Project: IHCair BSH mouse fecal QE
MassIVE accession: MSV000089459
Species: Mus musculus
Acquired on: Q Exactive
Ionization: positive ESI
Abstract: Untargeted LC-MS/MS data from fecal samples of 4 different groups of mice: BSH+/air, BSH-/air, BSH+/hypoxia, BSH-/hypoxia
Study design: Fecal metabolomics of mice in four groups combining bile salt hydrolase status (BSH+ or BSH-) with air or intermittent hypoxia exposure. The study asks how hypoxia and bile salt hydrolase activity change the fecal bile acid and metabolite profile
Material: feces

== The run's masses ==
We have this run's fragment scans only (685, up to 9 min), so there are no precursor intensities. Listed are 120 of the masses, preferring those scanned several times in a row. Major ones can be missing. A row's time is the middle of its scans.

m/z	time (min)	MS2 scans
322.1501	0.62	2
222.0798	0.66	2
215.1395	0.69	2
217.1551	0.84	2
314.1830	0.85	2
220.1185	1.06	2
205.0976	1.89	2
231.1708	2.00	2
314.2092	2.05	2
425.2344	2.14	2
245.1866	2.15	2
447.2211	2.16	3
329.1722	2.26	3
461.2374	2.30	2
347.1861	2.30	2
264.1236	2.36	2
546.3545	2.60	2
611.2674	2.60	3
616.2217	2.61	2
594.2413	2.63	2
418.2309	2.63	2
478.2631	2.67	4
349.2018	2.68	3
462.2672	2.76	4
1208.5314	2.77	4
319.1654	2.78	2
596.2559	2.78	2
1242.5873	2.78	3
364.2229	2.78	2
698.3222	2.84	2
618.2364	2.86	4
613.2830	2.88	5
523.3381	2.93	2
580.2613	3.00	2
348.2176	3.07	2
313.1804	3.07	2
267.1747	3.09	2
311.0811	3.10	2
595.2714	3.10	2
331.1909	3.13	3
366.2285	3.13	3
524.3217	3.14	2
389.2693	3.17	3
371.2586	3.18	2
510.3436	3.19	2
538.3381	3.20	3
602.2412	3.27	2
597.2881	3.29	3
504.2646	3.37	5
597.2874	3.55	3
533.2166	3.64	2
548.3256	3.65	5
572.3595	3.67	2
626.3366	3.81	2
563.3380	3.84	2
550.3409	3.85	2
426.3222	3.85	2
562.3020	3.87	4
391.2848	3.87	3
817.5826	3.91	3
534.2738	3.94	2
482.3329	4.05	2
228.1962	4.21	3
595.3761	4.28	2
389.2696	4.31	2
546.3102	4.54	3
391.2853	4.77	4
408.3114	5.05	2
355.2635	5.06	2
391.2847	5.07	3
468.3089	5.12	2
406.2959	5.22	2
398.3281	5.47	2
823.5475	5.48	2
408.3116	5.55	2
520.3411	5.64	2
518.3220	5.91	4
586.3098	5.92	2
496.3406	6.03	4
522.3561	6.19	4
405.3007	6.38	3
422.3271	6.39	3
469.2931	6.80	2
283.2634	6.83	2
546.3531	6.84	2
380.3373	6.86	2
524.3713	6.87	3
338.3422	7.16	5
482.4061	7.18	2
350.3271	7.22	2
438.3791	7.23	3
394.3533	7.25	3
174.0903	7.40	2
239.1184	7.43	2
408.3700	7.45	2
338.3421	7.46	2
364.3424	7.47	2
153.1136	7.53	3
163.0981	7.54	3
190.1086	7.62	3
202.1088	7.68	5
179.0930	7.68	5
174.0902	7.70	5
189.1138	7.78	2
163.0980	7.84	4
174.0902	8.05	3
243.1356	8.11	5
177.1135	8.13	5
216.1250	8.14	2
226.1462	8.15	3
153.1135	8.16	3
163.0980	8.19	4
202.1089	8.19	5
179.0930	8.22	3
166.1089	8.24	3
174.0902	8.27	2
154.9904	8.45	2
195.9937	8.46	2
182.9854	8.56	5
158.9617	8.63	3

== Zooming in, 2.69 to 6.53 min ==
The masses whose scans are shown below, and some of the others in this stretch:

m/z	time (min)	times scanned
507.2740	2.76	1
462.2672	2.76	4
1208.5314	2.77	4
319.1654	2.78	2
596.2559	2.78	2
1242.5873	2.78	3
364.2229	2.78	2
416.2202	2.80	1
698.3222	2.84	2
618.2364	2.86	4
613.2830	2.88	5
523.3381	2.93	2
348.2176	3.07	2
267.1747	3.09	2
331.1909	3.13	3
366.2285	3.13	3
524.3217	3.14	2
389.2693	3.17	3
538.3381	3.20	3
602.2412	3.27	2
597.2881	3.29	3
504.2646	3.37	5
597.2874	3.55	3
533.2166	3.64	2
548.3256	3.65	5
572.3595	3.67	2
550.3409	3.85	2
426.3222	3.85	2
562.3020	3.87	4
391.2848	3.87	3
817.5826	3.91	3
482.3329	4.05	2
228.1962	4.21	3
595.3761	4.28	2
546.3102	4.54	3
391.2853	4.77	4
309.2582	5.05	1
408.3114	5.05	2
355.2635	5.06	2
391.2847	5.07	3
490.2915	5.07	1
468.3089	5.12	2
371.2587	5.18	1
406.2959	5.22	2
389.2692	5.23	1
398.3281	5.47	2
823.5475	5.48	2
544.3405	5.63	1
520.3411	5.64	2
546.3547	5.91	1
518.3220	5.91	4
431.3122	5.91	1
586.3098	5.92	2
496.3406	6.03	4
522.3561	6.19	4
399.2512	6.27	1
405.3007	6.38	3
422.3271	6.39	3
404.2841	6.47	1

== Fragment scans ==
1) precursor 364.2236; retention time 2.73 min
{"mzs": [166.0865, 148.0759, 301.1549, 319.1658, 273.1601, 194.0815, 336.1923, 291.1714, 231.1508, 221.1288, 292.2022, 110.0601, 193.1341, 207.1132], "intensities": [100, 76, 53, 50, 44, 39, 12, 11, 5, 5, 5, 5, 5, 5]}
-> Tentative composition C19H30N3O4+. This spectrum alone may not be enough to confirm it.
Assigned peaks: 110.0601 = C6H8NO+ | 148.0759 = C9H10NO+ | 166.0865 = C9H12NO2+ | 193.1341 = C11H17N2O+ | 194.0815 = C10H12NO3+ | 207.1132 = C11H15N2O2+ | 221.1288 = C12H17N2O2+ | 273.1601 = C16H21N2O2+ | 291.1714 = C16H23N2O3+ | 292.2022 = C16H26N3O2+ | 301.1549 = C17H21N2O3+ | 319.1658 = C17H23N2O4+ | 336.1923 = C17H26N3O4+
Chance of each structure for C19H29N3O4 [M+H]+: Val-Val-Phe, CC(C)C(N)C(=O)NC(C(=O)NC(Cc1ccccc1)C(=O)O)C(C)C (18%) | other (82%)

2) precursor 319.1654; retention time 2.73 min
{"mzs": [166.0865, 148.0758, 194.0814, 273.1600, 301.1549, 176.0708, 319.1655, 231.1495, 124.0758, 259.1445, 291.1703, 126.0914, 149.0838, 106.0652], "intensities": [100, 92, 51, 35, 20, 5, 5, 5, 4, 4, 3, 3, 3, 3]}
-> The ion is C17H23N2O4+.
Assigned peaks: 148.0758 = C9H10NO+ | 166.0865 = C9H12NO2+ | 176.0708 = C10H10NO2+ | 194.0814 = C10H12NO3+ | 231.1495 = C14H19N2O+ | 273.1600 = C16H21N2O2+ | 301.1549 = C17H21N2O3+ | 319.1655 = C17H23N2O4+ precursor

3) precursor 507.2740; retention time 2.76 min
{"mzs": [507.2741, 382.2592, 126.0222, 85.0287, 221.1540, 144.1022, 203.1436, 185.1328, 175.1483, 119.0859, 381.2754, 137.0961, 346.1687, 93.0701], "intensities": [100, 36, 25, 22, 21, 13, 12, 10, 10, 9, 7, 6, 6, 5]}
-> Likely formula C23H42N2O8S ([M+H]+, ion C23H43N2O8S+).
Assigned peaks: 85.0287 = C4H5O2+ | 93.0701 = C7H9+ | 119.0859 = C9H11+ | 126.0222 = C2H8NO3S+ | 137.0961 = C9H13O+ | 144.1022 = C7H14NO2+ | 175.1483 = C13H19+ | 185.1328 = C14H17+ | 203.1436 = C14H19O+ | 221.1540 = C14H21O2+ | 346.1687 = C16H28NO5S+ | 381.2754 = C21H37N2O4+ | 382.2592 = C21H36NO5+ | 507.2741 = C23H43N2O8S+ precursor
Chance of each structure for C23H42N2O8S [M+H]+: C[N+](C)(C)CC(CC(=O)[O-])OC(=O)CCCCCCCC=CCCCC(=O)NCCS(=O)(=O)O (in silico) (11%) | other (89%)

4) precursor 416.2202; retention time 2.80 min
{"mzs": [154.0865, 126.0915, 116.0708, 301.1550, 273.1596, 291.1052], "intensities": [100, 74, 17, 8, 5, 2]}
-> Likely formula C22H29N3O5 ([M+H]+, ion C22H30N3O5+).
Assigned peaks: 116.0708 = C5H10NO2+ | 126.0915 = C7H12NO+ | 154.0865 = C8H12NO2+ | 273.1596 = C16H21N2O2+ | 301.1550 = C17H21N2O3+

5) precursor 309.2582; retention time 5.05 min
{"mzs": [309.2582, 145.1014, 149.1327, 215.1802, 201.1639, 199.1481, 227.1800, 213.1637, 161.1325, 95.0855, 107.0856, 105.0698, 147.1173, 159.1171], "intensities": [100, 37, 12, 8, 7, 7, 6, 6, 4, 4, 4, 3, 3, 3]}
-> The ion is C23H33+. May be an in-source fragment.
Assigned peaks: 95.0855 = C7H11+ | 105.0698 = C8H9+ | 107.0856 = C8H11+ | 145.1014 = C11H13+ | 147.1173 = C11H15+ | 149.1327 = C11H17+ | 159.1171 = C12H15+ | 161.1325 = C12H17+ | 199.1481 = C15H19+ | 201.1639 = C15H21+ | 213.1637 = C16H21+ | 215.1802 = C16H23+ | 227.1800 = C17H23+ | 309.2582 = C23H33+ precursor

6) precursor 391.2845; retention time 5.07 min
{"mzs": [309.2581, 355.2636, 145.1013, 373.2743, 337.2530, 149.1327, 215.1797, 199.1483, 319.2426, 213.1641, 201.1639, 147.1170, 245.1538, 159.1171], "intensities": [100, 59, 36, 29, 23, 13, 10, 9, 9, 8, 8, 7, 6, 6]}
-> Neutral formula C24H38O4 ([M+H]+); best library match 12-Ketolithocholic acid, SMILES CC(CCC(=O)O)C1CCC2C3CCC4CC(O)CCC4(C)C3CC(=O)C12C.
Assigned peaks: 145.1013 = C11H13+ | 147.1170 = C11H15+ | 149.1327 = C11H17+ | 159.1171 = C12H15+ | 199.1483 = C15H19+ | 201.1639 = C15H21+ | 213.1641 = C16H21+ | 215.1797 = C16H23+ | 245.1538 = C16H21O2+ | 309.2581 = C23H33+ | 319.2426 = C24H31+ | 337.2530 = C24H33O+ | 355.2636 = C24H35O2+ | 373.2743 = C24H37O3+

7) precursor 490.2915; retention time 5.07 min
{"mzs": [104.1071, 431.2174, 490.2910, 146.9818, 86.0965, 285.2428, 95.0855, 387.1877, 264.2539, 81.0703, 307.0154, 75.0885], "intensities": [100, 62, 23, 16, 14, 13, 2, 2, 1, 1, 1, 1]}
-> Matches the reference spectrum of LPC 14:0: C22H46NO7P, ion [M+Na]+.
Assigned peaks: 86.0965 = C5H12N+ | 104.1071 = C5H14NO+ | 146.9818 = C2H5NaO4P+ | 285.2428 = C17H33O3+ | 431.2174 = C19H37NaO7P+ | 490.2910 = C22H46NNaO7P+ precursor

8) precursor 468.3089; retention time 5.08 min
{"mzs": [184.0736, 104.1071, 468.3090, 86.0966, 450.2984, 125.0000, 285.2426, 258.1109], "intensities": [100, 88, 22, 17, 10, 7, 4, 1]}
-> Comes out with scan 7, and the two masses fit one molecule, C22H46NO7P, as [M+Na]+ there and [M+H]+ here. lysophosphatidylcholine; LPC 14:0; C22H46NO7P; [M+H]+.
Assigned peaks: 86.0966 = C5H12N+ | 104.1071 = C5H14NO+ | 125.0000 = C2H6O4P+ | 184.0736 = C5H15NO4P+ | 450.2984 = C22H45NO6P+ | 468.3090 = C22H47NO7P+ precursor

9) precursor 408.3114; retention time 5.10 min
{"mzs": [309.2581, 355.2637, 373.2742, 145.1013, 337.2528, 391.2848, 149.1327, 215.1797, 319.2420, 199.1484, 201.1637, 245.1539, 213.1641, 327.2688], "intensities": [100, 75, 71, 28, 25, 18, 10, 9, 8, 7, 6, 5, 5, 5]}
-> Elutes with scan 6, and the two masses fit one molecule, C24H38O4, as [M+H]+ there and [M+NH4]+ here. Formula C24H38O4, ion [M+NH4]+. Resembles 12-Ketolithocholic acid (CC(CCC(=O)O)C1CCC2C3CCC4CC(O)CCC4(C)C3CC(=O)C12C) but not peak for peak; possibly an isomer.
Assigned peaks: 145.1013 = C11H13+ | 149.1327 = C11H17+ | 199.1484 = C15H19+ | 201.1637 = C15H21+ | 213.1641 = C16H21+ | 215.1797 = C16H23+ | 309.2581 = C23H33+ | 337.2528 = C24H33O+ | 355.2637 = C24H35O2+ | 373.2742 = C24H37O3+ | 391.2848 = C24H39O4+

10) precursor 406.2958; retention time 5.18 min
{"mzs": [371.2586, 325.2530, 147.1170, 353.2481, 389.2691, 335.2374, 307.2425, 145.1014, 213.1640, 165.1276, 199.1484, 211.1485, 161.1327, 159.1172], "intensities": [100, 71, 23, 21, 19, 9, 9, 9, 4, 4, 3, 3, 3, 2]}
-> The ion is C24H40NO4+.
Assigned peaks: 145.1014 = C11H13+ | 147.1170 = C11H15+ | 213.1640 = C16H21+ | 307.2425 = C23H31+ | 325.2530 = C23H33O+ | 335.2374 = C24H31O+ | 353.2481 = C24H33O2+ | 371.2586 = C24H35O3+ | 389.2691 = C24H37O4+

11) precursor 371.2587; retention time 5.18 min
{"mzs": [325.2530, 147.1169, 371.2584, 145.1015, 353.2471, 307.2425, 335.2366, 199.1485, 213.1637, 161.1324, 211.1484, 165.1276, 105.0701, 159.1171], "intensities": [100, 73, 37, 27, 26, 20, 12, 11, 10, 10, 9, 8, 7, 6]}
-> The ion is C24H35O3+. May be an in-source fragment.
Assigned peaks: 105.0701 = C8H9+ | 145.1015 = C11H13+ | 147.1169 = C11H15+ | 159.1171 = C12H15+ | 161.1324 = C12H17+ | 165.1276 = C11H17O+ | 199.1485 = C15H19+ | 211.1484 = C16H19+ | 213.1637 = C16H21+ | 307.2425 = C23H31+ | 325.2530 = C23H33O+ | 335.2366 = C24H31O+ | 353.2471 = C24H33O2+ | 371.2584 = C24H35O3+ precursor

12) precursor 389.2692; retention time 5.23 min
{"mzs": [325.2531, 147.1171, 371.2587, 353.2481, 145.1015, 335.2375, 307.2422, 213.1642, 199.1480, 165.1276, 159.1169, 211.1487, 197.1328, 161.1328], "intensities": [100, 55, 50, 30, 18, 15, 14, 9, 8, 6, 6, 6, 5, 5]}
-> The ion is C24H37O4+.
Assigned peaks: 145.1015 = C11H13+ | 147.1171 = C11H15+ | 159.1169 = C12H15+ | 161.1328 = C12H17+ | 165.1276 = C11H17O+ | 197.1328 = C15H17+ | 199.1480 = C15H19+ | 211.1487 = C16H19+ | 213.1642 = C16H21+ | 307.2422 = C23H31+ | 325.2531 = C23H33O+ | 335.2375 = C24H31O+ | 353.2481 = C24H33O2+ | 371.2587 = C24H35O3+

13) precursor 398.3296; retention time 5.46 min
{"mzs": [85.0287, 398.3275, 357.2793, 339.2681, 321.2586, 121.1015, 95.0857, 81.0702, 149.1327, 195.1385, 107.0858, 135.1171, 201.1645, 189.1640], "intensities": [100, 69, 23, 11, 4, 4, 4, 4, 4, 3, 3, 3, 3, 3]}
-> Likely formula C23H44NO4 ([M]+, ion C23H44NO4+).
Assigned peaks: 85.0287 = C4H5O2+ | 121.1015 = C9H13+ | 398.3275 = C23H44NO4+ precursor

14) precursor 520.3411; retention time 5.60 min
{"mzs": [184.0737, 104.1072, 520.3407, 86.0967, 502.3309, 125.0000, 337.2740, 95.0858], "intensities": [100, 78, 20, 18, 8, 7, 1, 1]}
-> Level 3: LPC 18:2 | C26H50NO7P | [M+H]+.
Assigned peaks: 86.0967 = C5H12N+ | 104.1072 = C5H14NO+ | 125.0000 = C2H6O4P+ | 184.0737 = C5H15NO4P+ | 502.3309 = C26H49NO6P+ | 520.3407 = C26H51NO7P+ precursor

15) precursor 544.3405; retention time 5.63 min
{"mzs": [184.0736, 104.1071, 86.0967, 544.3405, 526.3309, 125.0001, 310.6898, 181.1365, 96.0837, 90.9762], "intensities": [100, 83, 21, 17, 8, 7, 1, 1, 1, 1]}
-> lysophosphatidylcholine; LPC 20:4; C28H50NO7P; [M+H]+.
Assigned peaks: 86.0967 = C5H12N+ | 104.1071 = C5H14NO+ | 125.0001 = C2H6O4P+ | 184.0736 = C5H15NO4P+ | 526.3309 = C28H49NO6P+ | 544.3405 = C28H51NO7P+ precursor

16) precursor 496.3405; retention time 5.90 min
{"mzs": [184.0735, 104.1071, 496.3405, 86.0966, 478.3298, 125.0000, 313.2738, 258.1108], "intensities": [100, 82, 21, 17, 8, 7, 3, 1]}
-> LPC 16:0, C24H50NO7P, [M+H]+; lysophosphatidylcholine by its class-specific fragments.
Assigned peaks: 86.0966 = C5H12N+ | 104.1071 = C5H14NO+ | 125.0000 = C2H6O4P+ | 184.0735 = C5H15NO4P+ | 478.3298 = C24H49NO6P+ | 496.3405 = C24H51NO7P+ precursor

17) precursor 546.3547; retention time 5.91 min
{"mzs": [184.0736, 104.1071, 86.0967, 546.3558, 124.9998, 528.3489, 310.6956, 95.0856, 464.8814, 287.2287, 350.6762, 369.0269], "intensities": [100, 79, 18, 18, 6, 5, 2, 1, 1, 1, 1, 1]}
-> [M+H]+ of LPC 20:3, C28H52NO7P (rule-based lipid annotation).
Assigned peaks: 86.0967 = C5H12N+ | 104.1071 = C5H14NO+ | 124.9998 = C2H6O4P+ | 184.0736 = C5H15NO4P+ | 546.3558 = C28H53NO7P+ precursor

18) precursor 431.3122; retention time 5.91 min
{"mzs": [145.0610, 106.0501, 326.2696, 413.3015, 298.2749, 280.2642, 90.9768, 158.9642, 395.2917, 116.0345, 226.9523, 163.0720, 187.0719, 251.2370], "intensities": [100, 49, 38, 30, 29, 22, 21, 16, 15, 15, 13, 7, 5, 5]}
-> Likely formula C22H42N2O6 ([M+H]+, ion C22H43N2O6+).
Assigned peaks: 106.0501 = C3H8NO3+ | 116.0345 = C4H6NO3+ | 145.0610 = C5H9N2O3+ | 163.0720 = C5H11N2O4+ | 187.0719 = C7H11N2O4+ | 251.2370 = C17H31O+ | 280.2642 = C18H34NO+ | 298.2749 = C18H36NO2+ | 326.2696 = C19H36NO3+ | 395.2917 = C22H39N2O4+ | 413.3015 = C22H41N2O5+

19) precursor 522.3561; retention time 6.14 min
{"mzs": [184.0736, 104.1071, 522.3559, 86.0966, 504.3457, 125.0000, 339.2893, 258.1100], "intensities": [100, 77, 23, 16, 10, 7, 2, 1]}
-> Lipid: LPC 18:1 (C26H52NO7P, [M+H]+).
Assigned peaks: 86.0966 = C5H12N+ | 104.1071 = C5H14NO+ | 125.0000 = C2H6O4P+ | 184.0736 = C5H15NO4P+ | 504.3457 = C26H51NO6P+ | 522.3559 = C26H53NO7P+ precursor

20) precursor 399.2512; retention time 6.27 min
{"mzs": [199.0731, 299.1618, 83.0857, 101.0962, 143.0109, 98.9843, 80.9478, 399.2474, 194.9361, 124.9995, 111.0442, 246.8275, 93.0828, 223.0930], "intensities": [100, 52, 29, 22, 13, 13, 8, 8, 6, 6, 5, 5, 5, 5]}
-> [M+H]+ of Tri(butoxyethyl)phosphate (C18H39O7P); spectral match. CCCCOCCOP(=O)(OCCOCCCC)OCCOCCCC.
Assigned peaks: 83.0857 = C6H11+ | 98.9843 = H4O4P+ | 101.0962 = C6H13O+ | 124.9995 = C2H6O4P+ | 143.0109 = C2H8O5P+ | 199.0731 = C6H16O5P+ | 299.1618 = C12H28O6P+ | 399.2474 = C18H40O7P+ precursor

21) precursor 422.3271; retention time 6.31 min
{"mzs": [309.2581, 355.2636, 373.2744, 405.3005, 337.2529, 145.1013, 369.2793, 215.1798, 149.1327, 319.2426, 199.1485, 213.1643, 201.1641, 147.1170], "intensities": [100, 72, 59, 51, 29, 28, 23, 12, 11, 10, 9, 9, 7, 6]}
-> The ion is C25H44NO4+.
Assigned peaks: 145.1013 = C11H13+ | 147.1170 = C11H15+ | 149.1327 = C11H17+ | 199.1485 = C15H19+ | 201.1641 = C15H21+ | 213.1643 = C16H21+ | 215.1798 = C16H23+ | 309.2581 = C23H33+ | 319.2426 = C24H31+ | 337.2529 = C24H33O+ | 355.2636 = C24H35O2+ | 369.2793 = C25H37O2+ | 373.2744 = C24H37O3+ | 405.3005 = C25H41O4+

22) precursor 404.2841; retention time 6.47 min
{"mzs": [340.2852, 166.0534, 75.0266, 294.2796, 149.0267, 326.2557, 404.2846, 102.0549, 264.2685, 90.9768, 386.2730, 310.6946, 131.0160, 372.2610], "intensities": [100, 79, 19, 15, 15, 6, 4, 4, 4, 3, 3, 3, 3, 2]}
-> Likely formula C21H41NO4S ([M+H]+, ion C21H42NO4S+).
Assigned peaks: 75.0266 = C3H7S+ | 149.0267 = C5H9O3S+ | 166.0534 = C5H12NO3S+ | 294.2796 = C19H36NO+ | 340.2852 = C20H38NO3+ | 404.2846 = C21H42NO4S+ precursor
Chance of each structure for C21H41NO4S [M+H]+: 2-(hexadecanoylamino)-4-methylsulfinylbutanoic acid, CCCCCCCCCCCCCCCC(=O)NC(CCS(C)=O)C(=O)O (in silico) (14%) | other (86%)

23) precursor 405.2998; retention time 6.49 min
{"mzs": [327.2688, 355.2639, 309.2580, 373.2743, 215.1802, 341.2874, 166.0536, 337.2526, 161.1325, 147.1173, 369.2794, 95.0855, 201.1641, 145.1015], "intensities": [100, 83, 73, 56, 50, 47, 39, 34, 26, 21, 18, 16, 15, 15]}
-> Tentative: methyl (3alpha)-3-hydroxy-12-oxocholan-24-oate (C25H40O4, [M+H]+), COC(=O)CCC(C)C1CCC2C3CCC4CC(O)CCC4(C)C3CC(=O)C12C, or a close isomer.
Assigned peaks: 95.0855 = C7H11+ | 145.1015 = C11H13+ | 147.1173 = C11H15+ | 161.1325 = C12H17+ | 201.1641 = C15H21+ | 215.1802 = C16H23+ | 309.2580 = C23H33+ | 327.2688 = C23H35O+ | 337.2526 = C24H33O+ | 355.2639 = C24H35O2+ | 369.2794 = C25H37O2+ | 373.2743 = C24H37O3+

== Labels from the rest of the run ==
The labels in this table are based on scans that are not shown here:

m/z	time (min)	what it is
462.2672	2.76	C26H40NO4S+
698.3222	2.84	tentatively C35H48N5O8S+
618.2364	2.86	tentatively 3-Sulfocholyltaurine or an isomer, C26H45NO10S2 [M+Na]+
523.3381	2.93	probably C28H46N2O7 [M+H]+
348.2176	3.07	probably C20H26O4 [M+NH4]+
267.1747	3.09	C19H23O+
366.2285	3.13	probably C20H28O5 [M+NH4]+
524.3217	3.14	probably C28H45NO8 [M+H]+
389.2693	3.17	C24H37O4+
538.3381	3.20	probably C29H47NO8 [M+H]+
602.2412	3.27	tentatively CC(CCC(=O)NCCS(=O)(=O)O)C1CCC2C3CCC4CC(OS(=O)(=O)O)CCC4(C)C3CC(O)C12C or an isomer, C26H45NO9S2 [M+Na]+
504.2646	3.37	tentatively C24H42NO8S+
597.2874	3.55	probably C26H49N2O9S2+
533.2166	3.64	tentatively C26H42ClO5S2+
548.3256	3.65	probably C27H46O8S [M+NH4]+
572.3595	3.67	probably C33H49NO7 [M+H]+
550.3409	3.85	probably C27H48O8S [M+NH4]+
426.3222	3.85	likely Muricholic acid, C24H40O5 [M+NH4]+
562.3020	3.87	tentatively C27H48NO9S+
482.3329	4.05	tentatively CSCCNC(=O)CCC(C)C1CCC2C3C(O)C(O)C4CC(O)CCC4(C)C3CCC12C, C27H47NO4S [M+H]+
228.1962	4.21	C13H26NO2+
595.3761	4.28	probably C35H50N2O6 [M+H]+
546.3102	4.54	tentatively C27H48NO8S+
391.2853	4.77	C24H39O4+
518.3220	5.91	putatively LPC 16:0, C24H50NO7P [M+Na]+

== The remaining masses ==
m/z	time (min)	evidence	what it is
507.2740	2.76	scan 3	probably C23H42N2O8S [M+H]+
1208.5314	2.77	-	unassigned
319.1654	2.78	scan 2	C17H23N2O4+
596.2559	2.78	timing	probably [M+H]+ of the molecule that gives 618.2364 (tentatively 3-Sulfocholyltaurine or an isomer)
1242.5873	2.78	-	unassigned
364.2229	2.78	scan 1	tentatively C19H30N3O4+
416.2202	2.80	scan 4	probably C22H29N3O5 [M+H]+
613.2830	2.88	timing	probably [M+NH4]+ of the molecule that gives 618.2364 (tentatively 3-Sulfocholyltaurine or an isomer)
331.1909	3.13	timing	probably [M+H-H2O]+ of the molecule that gives 366.2285 (C20H28O5)
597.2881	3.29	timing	probably [M+NH4]+ of the molecule that gives 602.2412 (C26H45NO9S2)
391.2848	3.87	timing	probably [M+H-H2O]+ of the molecule that gives 426.3222 (likely Muricholic acid)
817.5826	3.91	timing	probably [2M+H]+ of the molecule that gives 426.3222 (likely Muricholic acid)
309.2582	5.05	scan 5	probably C23H33+
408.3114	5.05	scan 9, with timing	probably [M+NH4]+ of the molecule that gives 391.2847 (putatively 12-Ketolithocholic acid)
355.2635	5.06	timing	probably [M+H-2H2O]+ of the molecule that gives 391.2847 (putatively 12-Ketolithocholic acid)
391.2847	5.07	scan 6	putatively 12-Ketolithocholic acid, C24H38O4 [M+H]+
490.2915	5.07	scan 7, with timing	probably [M+Na]+ of the molecule that gives 468.3089 (LPC 14:0)
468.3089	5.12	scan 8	LPC 14:0, C22H46NO7P [M+H]+
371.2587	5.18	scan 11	C24H35O3+
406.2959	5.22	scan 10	C24H40NO4+
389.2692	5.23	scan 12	C24H37O4+
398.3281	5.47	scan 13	probably C23H44NO4 [M]+
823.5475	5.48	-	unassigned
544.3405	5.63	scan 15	LPC 20:4, C28H50NO7P [M+H]+
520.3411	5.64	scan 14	LPC 18:2, C26H50NO7P [M+H]+
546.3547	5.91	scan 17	LPC 20:3, C28H52NO7P [M+H]+
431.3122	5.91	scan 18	probably C22H42N2O6 [M+H]+
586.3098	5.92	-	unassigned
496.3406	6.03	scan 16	LPC 16:0, C24H50NO7P [M+H]+
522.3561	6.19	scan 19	LPC 18:1, C26H52NO7P [M+H]+
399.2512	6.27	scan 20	putatively Tri(butoxyethyl)phosphate, C18H39O7P [M+H]+, usually a lab contaminant
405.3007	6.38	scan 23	tentatively methyl (3alpha)-3-hydroxy-12-oxocholan-24-oate or an isomer, C25H40O4 [M+H]+
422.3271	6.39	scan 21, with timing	probably [M+NH4]+ of the molecule that gives 405.3007 (C25H40O4)
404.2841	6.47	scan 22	probably C21H41NO4S [M+H]+

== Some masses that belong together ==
- At 2.86 min, 3 masses probably come from one molecule, tentatively 3-Sulfocholyltaurine or an isomer (C26H45NO10S2): 618.2364 [M+Na]+, 596.2559 [M+H]+ and 613.2830 [M+NH4]+.
- At 3.13 min, 2 masses probably come from one molecule, C20H28O5: 366.2285 [M+NH4]+ and 331.1909 [M+H-H2O]+.
- At 3.27 min, 2 masses probably come from one molecule, tentatively CC(CCC(=O)NCCS(=O)(=O)O)C1CCC2C3CCC4CC(OS(=O)(=O)O)CCC4(C)C3CC(O)C12C or an isomer (C26H45NO9S2): 602.2412 [M+Na]+ and 597.2881 [M+NH4]+.
- At 3.85 min, 3 masses probably come from one molecule, likely Muricholic acid (C24H40O5): 426.3222 [M+NH4]+, 391.2848 [M+H-H2O]+ and 817.5826 [2M+H]+.
- At 5.07 min, 3 masses probably come from one molecule, putatively 12-Ketolithocholic acid (C24H38O4): 391.2847 [M+H]+, 408.3114 [M+NH4]+ and 355.2635 [M+H-2H2O]+.
- At 5.12 min, 2 masses probably come from one molecule, LPC 14:0 (C22H46NO7P): 468.3089 [M+H]+ and 490.2915 [M+Na]+.
- At 6.38 min, 2 masses probably come from one molecule, tentatively methyl (3alpha)-3-hydroxy-12-oxocholan-24-oate or an isomer (C25H40O4): 405.3007 [M+H]+ and 422.3271 [M+NH4]+.